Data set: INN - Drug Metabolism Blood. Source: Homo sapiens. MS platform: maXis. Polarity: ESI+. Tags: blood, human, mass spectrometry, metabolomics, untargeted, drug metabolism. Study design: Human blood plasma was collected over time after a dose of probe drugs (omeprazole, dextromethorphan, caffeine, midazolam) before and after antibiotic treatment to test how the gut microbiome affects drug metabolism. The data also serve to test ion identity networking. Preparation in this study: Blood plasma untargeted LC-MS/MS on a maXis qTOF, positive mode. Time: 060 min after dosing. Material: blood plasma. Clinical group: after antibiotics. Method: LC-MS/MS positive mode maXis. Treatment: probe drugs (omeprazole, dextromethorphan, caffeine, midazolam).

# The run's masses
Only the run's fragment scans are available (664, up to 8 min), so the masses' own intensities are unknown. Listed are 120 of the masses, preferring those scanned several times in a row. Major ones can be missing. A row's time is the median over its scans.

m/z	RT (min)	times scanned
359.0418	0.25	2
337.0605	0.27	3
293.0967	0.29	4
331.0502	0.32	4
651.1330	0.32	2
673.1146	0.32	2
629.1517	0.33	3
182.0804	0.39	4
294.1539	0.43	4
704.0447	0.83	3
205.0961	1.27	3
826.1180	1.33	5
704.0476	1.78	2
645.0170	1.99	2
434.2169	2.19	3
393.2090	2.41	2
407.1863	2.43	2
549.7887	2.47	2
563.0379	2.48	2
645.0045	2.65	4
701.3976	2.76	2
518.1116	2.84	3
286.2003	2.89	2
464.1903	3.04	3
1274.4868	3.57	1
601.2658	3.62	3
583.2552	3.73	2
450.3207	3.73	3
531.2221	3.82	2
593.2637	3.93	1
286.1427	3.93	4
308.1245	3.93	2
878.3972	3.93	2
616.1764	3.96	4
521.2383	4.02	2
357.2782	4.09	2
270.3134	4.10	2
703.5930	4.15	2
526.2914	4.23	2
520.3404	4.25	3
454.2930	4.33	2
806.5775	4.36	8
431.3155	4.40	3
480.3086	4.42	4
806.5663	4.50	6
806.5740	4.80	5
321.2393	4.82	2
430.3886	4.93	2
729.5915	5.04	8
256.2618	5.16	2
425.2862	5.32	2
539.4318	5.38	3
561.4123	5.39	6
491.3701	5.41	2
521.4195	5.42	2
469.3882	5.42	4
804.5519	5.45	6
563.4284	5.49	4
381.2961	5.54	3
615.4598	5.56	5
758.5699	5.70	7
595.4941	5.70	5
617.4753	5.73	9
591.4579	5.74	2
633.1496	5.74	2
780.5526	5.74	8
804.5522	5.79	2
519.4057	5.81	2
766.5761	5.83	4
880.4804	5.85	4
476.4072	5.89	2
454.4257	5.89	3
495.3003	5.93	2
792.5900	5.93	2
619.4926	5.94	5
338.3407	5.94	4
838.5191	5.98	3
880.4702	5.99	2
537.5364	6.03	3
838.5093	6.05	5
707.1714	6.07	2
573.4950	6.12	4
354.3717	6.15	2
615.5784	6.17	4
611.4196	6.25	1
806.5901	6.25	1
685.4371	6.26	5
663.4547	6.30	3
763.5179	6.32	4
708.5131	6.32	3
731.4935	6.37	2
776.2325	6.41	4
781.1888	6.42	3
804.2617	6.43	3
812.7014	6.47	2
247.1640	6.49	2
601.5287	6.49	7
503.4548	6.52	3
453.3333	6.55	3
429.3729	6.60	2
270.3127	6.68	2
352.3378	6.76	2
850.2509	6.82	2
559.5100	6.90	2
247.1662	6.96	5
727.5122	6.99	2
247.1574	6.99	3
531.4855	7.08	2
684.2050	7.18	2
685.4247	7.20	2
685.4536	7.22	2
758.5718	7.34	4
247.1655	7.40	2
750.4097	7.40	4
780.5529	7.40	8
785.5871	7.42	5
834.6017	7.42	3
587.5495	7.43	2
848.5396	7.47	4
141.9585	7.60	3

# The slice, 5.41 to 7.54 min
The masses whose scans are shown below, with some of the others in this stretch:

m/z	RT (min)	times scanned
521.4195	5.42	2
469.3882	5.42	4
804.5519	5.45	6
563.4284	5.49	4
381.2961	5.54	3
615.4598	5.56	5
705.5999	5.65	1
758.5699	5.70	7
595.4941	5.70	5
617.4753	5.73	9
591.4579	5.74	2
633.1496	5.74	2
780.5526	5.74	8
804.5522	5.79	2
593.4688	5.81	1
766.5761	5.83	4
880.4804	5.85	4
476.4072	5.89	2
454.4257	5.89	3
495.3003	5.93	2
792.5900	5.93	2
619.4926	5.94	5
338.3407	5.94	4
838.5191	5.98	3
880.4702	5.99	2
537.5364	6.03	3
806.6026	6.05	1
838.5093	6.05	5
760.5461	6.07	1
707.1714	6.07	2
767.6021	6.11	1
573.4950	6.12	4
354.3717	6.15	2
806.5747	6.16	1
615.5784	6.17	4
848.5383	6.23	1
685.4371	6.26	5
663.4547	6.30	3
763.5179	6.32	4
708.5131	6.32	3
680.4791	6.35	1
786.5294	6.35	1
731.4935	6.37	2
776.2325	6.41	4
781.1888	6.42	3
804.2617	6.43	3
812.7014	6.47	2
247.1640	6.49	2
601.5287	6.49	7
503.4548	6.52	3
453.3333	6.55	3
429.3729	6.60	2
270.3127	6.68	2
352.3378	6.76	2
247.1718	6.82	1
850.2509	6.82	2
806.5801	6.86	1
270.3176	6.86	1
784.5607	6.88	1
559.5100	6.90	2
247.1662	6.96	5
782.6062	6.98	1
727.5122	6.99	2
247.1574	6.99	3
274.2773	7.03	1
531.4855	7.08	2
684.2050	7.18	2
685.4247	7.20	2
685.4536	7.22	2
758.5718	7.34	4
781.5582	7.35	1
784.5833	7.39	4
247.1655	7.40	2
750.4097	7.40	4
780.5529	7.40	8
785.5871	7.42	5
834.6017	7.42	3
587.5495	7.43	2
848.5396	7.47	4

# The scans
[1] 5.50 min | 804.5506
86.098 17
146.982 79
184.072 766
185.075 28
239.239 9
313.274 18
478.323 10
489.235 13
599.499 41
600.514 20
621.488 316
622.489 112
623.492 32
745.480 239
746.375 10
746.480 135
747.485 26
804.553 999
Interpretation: Composition C44H80NNaO8P+; not identified further. (p = 0.98). Likely class: Glycerophospholipids.
Peak formulas, by exact mass:
804.553 precursor
746.480 C40H70NNaO8P+ (loss of C4H10)
745.480 C41H71NaO8P+ (loss of C3H9N)
146.982 C2H5NaO4P+

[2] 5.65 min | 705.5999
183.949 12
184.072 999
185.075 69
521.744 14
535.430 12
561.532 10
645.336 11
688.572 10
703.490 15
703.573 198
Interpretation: Composition C39H82N2O6P+; not identified further. (p = 1.00). Likely class: Sphingolipids.
Peak formulas, by exact mass:
184.072 C5H15NO4P+

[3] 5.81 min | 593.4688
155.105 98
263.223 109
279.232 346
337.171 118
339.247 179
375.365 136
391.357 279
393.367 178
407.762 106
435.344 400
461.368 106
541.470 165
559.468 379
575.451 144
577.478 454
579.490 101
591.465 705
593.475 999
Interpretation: Best ion formula, uncertain: C34H66NaO6+. Another ion of the same compound would help confirm this.

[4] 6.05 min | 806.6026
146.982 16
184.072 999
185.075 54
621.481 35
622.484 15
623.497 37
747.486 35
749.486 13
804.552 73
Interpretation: The ion is best explained as C47H85NO7P+.
Peak formulas, by exact mass:
184.072 C5H15NO4P+

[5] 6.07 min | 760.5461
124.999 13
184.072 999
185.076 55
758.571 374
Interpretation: Best ion formula, uncertain: C41H79NO9P+.
Peak formulas, by exact mass:
184.072 C5H15NO4P+

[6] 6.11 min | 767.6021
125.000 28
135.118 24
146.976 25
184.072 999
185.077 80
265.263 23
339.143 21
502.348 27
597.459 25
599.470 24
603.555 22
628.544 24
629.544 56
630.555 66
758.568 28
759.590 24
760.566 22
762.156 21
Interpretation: Best ion formula, uncertain: C44H84N2O6P+. (p = 0.58).
Peak formulas, by exact mass:
630.555 C37H77NO4P+
184.072 C5H15NO4P+

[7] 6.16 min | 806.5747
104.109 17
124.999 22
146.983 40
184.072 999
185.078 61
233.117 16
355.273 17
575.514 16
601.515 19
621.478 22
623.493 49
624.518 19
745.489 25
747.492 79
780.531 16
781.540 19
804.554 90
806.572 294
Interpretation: Ion C46H81NO8P+, likely [M+H]+ of C46H80NO8P; structure open. (p = 0.91). Likely class: Glycerophospholipids.
Peak formulas, by exact mass:
806.572 precursor
747.492 C43H72O8P+ (loss of C3H9N)
184.072 C5H15NO4P+

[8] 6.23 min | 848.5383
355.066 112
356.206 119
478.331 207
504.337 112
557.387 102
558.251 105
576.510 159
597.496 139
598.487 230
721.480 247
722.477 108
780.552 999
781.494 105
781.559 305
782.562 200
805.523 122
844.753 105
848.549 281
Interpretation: Best ion formula, uncertain: C45H80NNaO10P+. Another ion of the same compound would help confirm this. (p = 0.56).
Peak formulas, by exact mass:
848.549 precursor
558.251 C26H41NO10P+

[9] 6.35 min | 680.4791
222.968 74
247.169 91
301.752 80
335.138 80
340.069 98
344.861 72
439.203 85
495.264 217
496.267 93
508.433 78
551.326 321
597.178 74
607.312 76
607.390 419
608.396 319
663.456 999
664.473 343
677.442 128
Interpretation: Likely Tris(2,4-di-tert-butylphenyl)phosphate, CC(C)(C)c1ccc(OP(=O)(Oc2ccc(C(C)(C)C)cc2C(C)(C)C)Oc2ccc(C(C)(C)C)cc2C(C)(C)C)c(C(C)(C)C)c1 (C42H63O4P, [M+NH4]+). (p = 0.79). Likely class: Organic phosphoric acids and derivatives.
Peak formulas, by exact mass:
663.456 C42H64O4P+ (loss of NH3)
607.390 C38H56O4P+ (loss of C4H11N)
551.326 C34H48O4P+
495.264 C30H40O4P+
439.203 C26H32O4P+
335.138 C18H24O4P+
Candidates for C42H63O4P [M+NH4]+, with the chance of each:
Tris(2,4-di-tert-butylphenyl)phosphate, CC(C)(C)c1ccc(OP(=O)(Oc2ccc(C(C)(C)C)cc2C(C)(C)C)Oc2ccc(C(C)(C)C)cc2C(C)(C)C)c(C(C)(C)C)c1 0.79
none of these 0.21

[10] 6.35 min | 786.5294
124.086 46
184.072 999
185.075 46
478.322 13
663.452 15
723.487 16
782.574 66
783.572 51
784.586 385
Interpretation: Best ion formula, uncertain: C42H77NO10P+. This scan alone may not settle the call. (p = 0.70).
Peak formulas, by exact mass:
184.072 C5H15NO4P+

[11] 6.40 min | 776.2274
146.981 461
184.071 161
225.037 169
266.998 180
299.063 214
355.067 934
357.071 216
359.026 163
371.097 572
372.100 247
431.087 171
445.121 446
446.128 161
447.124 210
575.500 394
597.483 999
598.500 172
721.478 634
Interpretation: Reads as siloxane background ion. This scan alone may not settle the call. (p = 0.89)

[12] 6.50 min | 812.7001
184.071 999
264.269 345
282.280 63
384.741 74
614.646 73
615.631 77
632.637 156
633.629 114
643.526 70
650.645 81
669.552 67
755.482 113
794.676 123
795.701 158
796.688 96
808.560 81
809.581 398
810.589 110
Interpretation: hexosylceramide; HexCer 18:1;O2/24:0; C48H93NO8; [M+H]+.
Peak formulas, by exact mass:
650.645 C42H84NO3+
633.629 C46H81+
632.637 C42H82NO2+
282.280 C18H36NO+
264.269 C18H34N+

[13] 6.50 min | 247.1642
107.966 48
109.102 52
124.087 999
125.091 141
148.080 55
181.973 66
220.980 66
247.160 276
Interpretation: Best ion formula, uncertain: C12H19N6+. This scan alone may not settle the call. (p = 0.87).
Peak formulas, by exact mass:
124.087 C6H10N3+
109.102 C8H13+

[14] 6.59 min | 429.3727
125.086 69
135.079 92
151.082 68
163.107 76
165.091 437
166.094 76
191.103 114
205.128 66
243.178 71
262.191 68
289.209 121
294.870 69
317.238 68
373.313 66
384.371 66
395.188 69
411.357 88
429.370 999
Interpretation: Best ion formula, uncertain: C29H49O2+.

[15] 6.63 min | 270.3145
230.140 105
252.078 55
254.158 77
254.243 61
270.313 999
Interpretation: Best ion formula, uncertain: C18H40N+.

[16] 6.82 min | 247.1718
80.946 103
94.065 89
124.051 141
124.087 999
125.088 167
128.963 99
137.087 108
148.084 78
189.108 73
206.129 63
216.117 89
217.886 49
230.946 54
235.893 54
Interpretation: Best ion formula, uncertain: C16H23O2+. (p = 0.78)

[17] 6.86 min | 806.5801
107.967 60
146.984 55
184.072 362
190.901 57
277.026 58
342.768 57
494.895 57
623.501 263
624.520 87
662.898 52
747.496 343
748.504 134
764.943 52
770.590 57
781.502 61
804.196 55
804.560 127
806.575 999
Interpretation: Ion C46H81NO8P+, likely [M+H]+ of C46H80NO8P; structure open. This scan alone may not settle the call. (p = 0.75).
Peak formulas, by exact mass:
806.575 precursor
747.496 C43H72O8P+ (loss of C3H9N)
184.072 C5H15NO4P+
146.984 C4H4O4P+

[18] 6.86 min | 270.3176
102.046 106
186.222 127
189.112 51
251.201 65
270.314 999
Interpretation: Best ion formula, uncertain: C18H40N+.

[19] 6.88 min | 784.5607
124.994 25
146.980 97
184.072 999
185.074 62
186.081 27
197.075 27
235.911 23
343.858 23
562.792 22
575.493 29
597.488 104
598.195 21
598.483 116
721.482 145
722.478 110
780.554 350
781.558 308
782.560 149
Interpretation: Best ion formula, uncertain: C43H79NO9P+.
Peak formulas, by exact mass:
722.478 C40H69NO8P+
721.482 C41H70O8P+
184.072 C5H15NO4P+

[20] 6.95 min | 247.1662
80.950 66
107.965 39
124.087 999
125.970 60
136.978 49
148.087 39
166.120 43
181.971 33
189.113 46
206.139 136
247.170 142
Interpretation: Best ion formula, uncertain: C12H19N6+. This scan alone may not settle the call. (p = 0.90).
Peak formulas, by exact mass:
206.139 C10H16N5+ (loss of C2H3N)
189.113 C10H13N4+ (loss of C2H6N2)
124.087 C6H10N3+

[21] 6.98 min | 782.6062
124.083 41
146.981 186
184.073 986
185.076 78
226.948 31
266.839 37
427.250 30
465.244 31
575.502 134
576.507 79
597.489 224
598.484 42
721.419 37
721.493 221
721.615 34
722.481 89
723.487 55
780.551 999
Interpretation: Best ion formula, uncertain: C45H85NO7P+.

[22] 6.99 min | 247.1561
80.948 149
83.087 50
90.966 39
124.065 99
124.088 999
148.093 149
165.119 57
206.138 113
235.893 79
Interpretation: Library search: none. Ranked ion formulas (unconfirmed): C12H23O5+ 0.09. Small ions: 83.087 C6H11+.

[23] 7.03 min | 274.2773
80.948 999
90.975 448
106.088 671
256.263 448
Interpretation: Best ion formula, uncertain: C16H36NO2+. This scan alone may not settle the call.

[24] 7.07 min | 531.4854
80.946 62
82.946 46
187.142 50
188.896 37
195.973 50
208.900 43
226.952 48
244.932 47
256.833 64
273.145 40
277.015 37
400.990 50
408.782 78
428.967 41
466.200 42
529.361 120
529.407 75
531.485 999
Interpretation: Composition C32H64N2NaO2+; not identified further. Another ion of the same compound would help confirm this.

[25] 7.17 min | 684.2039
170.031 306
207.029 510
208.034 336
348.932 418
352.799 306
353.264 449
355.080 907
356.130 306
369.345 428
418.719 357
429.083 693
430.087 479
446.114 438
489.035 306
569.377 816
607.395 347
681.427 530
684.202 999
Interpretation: Reads as siloxane background ion. This scan alone may not settle the call. (p = 0.93)

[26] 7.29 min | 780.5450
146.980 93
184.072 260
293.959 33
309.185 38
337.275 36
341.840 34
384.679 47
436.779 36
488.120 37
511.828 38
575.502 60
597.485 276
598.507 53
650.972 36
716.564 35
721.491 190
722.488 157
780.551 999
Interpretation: Best ion formula, uncertain: C42H80NNaO8P+. This scan alone may not settle the call. (p = 0.77).
Peak formulas, by exact mass:
780.551 precursor
146.980 C2H5NaO4P+

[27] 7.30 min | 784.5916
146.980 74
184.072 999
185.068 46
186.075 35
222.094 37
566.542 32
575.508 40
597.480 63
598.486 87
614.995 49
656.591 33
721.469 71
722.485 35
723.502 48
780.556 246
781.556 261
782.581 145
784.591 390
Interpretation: Best ion formula, uncertain: C44H83NO8P+. (p = 0.58). Likely class: Glycerophospholipids.
Peak formulas, by exact mass:
784.591 precursor
598.486 C31H69NO7P+
597.480 C32H70O7P+
575.508 C37H67O4+
184.072 C5H15NO4P+

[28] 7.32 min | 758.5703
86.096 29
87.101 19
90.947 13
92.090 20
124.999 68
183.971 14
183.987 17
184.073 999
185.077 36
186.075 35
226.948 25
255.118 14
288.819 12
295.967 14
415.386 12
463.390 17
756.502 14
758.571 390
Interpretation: PC 34:2, C42H80NO8P, [M+H]+; phosphatidylcholine by its class-specific fragments. Only the total of carbons and double bonds is known.
Peak formulas, by exact mass:
758.571 precursor
184.073 C5H15NO4P+
124.999 C2H6O4P+

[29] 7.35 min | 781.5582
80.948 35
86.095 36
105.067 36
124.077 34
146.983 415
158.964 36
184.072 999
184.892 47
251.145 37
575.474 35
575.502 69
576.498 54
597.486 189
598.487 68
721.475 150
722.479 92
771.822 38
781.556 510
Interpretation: Best ion formula, uncertain: C42H80NNaO8P+. What was isolated is the M+1 isotope of that ion. (p = 0.56)

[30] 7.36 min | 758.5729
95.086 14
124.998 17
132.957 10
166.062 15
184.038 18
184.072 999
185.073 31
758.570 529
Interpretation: Fragments are those of a phosphatidylcholine. Mass fits PC 34:2, C42H80NO8P, as [M+H]+. Sum composition; the individual chains are not resolved.
Peak formulas, by exact mass:
758.570 precursor
184.072 C5H15NO4P+

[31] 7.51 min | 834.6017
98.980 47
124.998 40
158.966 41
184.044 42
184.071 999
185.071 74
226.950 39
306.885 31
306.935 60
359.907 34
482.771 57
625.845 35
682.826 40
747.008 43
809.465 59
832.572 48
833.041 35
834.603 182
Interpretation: [M+H]+ of PC 40:6, C48H84NO8P (rule-based lipid annotation). Only the total of carbons and double bonds is known.

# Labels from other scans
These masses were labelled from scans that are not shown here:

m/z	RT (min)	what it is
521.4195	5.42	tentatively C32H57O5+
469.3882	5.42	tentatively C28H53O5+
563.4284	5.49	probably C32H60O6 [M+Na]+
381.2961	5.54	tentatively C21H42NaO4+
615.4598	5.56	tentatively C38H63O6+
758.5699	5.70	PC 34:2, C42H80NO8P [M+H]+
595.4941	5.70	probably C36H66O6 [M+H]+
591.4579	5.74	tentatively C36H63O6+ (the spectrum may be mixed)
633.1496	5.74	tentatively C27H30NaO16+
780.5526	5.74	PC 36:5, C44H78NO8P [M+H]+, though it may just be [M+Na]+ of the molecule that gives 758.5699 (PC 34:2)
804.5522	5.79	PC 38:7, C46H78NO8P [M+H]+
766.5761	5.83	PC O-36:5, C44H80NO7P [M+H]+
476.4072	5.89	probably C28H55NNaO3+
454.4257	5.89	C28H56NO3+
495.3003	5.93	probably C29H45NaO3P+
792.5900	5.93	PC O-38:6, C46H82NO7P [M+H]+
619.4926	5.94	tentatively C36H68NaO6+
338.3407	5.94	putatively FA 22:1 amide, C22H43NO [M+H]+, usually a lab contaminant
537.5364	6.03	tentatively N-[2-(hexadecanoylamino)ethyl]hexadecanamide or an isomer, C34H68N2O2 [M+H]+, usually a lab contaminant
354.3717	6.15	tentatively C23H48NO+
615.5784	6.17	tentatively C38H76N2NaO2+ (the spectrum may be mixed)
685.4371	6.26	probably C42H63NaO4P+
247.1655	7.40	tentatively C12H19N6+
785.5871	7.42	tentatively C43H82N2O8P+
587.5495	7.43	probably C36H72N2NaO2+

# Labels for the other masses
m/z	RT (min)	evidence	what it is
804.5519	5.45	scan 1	C44H80NNaO8P+
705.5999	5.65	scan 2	C39H82N2O6P+
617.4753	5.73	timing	probably [M+Na]+ of the molecule that gives 595.4941 (C36H66O6)
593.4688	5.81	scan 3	tentatively C34H66NaO6+
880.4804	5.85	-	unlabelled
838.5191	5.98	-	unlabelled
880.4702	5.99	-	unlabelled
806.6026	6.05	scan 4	C47H85NO7P+
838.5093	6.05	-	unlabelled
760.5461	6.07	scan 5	tentatively C41H79NO9P+
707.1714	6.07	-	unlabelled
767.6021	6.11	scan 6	tentatively C44H84N2O6P+
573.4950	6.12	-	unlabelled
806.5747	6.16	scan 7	probably C46H80NO8P [M+H]+
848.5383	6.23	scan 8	tentatively C45H80NNaO10P+
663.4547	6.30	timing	probably [M+H]+ of the molecule that gives 680.4791 (likely Tris(2,4-di-tert-butylphenyl)phosphate), usually a lab contaminant
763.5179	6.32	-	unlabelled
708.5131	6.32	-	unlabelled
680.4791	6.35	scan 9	likely Tris(2,4-di-tert-butylphenyl)phosphate, C42H63O4P [M+NH4]+, usually a lab contaminant
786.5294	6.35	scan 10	tentatively C42H77NO10P+
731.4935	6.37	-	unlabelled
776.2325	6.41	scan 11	probably a siloxane background ion
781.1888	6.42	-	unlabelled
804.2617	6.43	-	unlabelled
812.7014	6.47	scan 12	HexCer 18:1;O2/24:0, C48H93NO8 [M+H]+
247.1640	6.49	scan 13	tentatively C12H19N6+
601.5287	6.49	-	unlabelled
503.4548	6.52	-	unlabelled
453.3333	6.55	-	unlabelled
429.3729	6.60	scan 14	tentatively C29H49O2+
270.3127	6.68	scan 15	tentatively C18H40N+
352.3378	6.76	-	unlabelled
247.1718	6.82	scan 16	tentatively C16H23O2+
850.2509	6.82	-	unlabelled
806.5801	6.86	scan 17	probably C46H80NO8P [M+H]+
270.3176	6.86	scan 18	tentatively C18H40N+
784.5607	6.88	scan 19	tentatively C43H79NO9P+
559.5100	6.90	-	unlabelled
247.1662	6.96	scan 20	tentatively C12H19N6+
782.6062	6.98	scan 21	tentatively C45H85NO7P+
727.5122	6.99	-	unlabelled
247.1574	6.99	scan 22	unlabelled
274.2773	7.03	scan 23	tentatively C16H36NO2+
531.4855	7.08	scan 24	probably C32H64N2NaO2+
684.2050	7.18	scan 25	probably a siloxane background ion
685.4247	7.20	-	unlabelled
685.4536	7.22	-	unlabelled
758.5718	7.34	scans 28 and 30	PC 34:2, C42H80NO8P [M+H]+
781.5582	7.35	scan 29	perhaps an isotope peak of C42H80NNaO8P+
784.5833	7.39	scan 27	tentatively C44H83NO8P+
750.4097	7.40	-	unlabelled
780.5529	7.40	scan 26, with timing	probably [M+Na]+ of the molecule that gives 758.5718 (PC 34:2)
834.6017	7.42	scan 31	PC 40:6, C48H84NO8P [M+H]+
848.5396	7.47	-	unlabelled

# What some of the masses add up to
- At 5.70 min, 2 masses probably come from one molecule, C36H66O6: 595.4941 [M+H]+ and 617.4753 [M+Na]+.
- At 6.35 min, 2 masses probably come from one molecule, likely Tris(2,4-di-tert-butylphenyl)phosphate (C42H63O4P), usually a lab contaminant: 680.4791 [M+NH4]+ and 663.4547 [M+H]+.
- At 7.34 min, 2 masses probably come from one molecule, PC 34:2 (C42H80NO8P): 758.5718 [M+H]+ and 780.5529 [M+Na]+.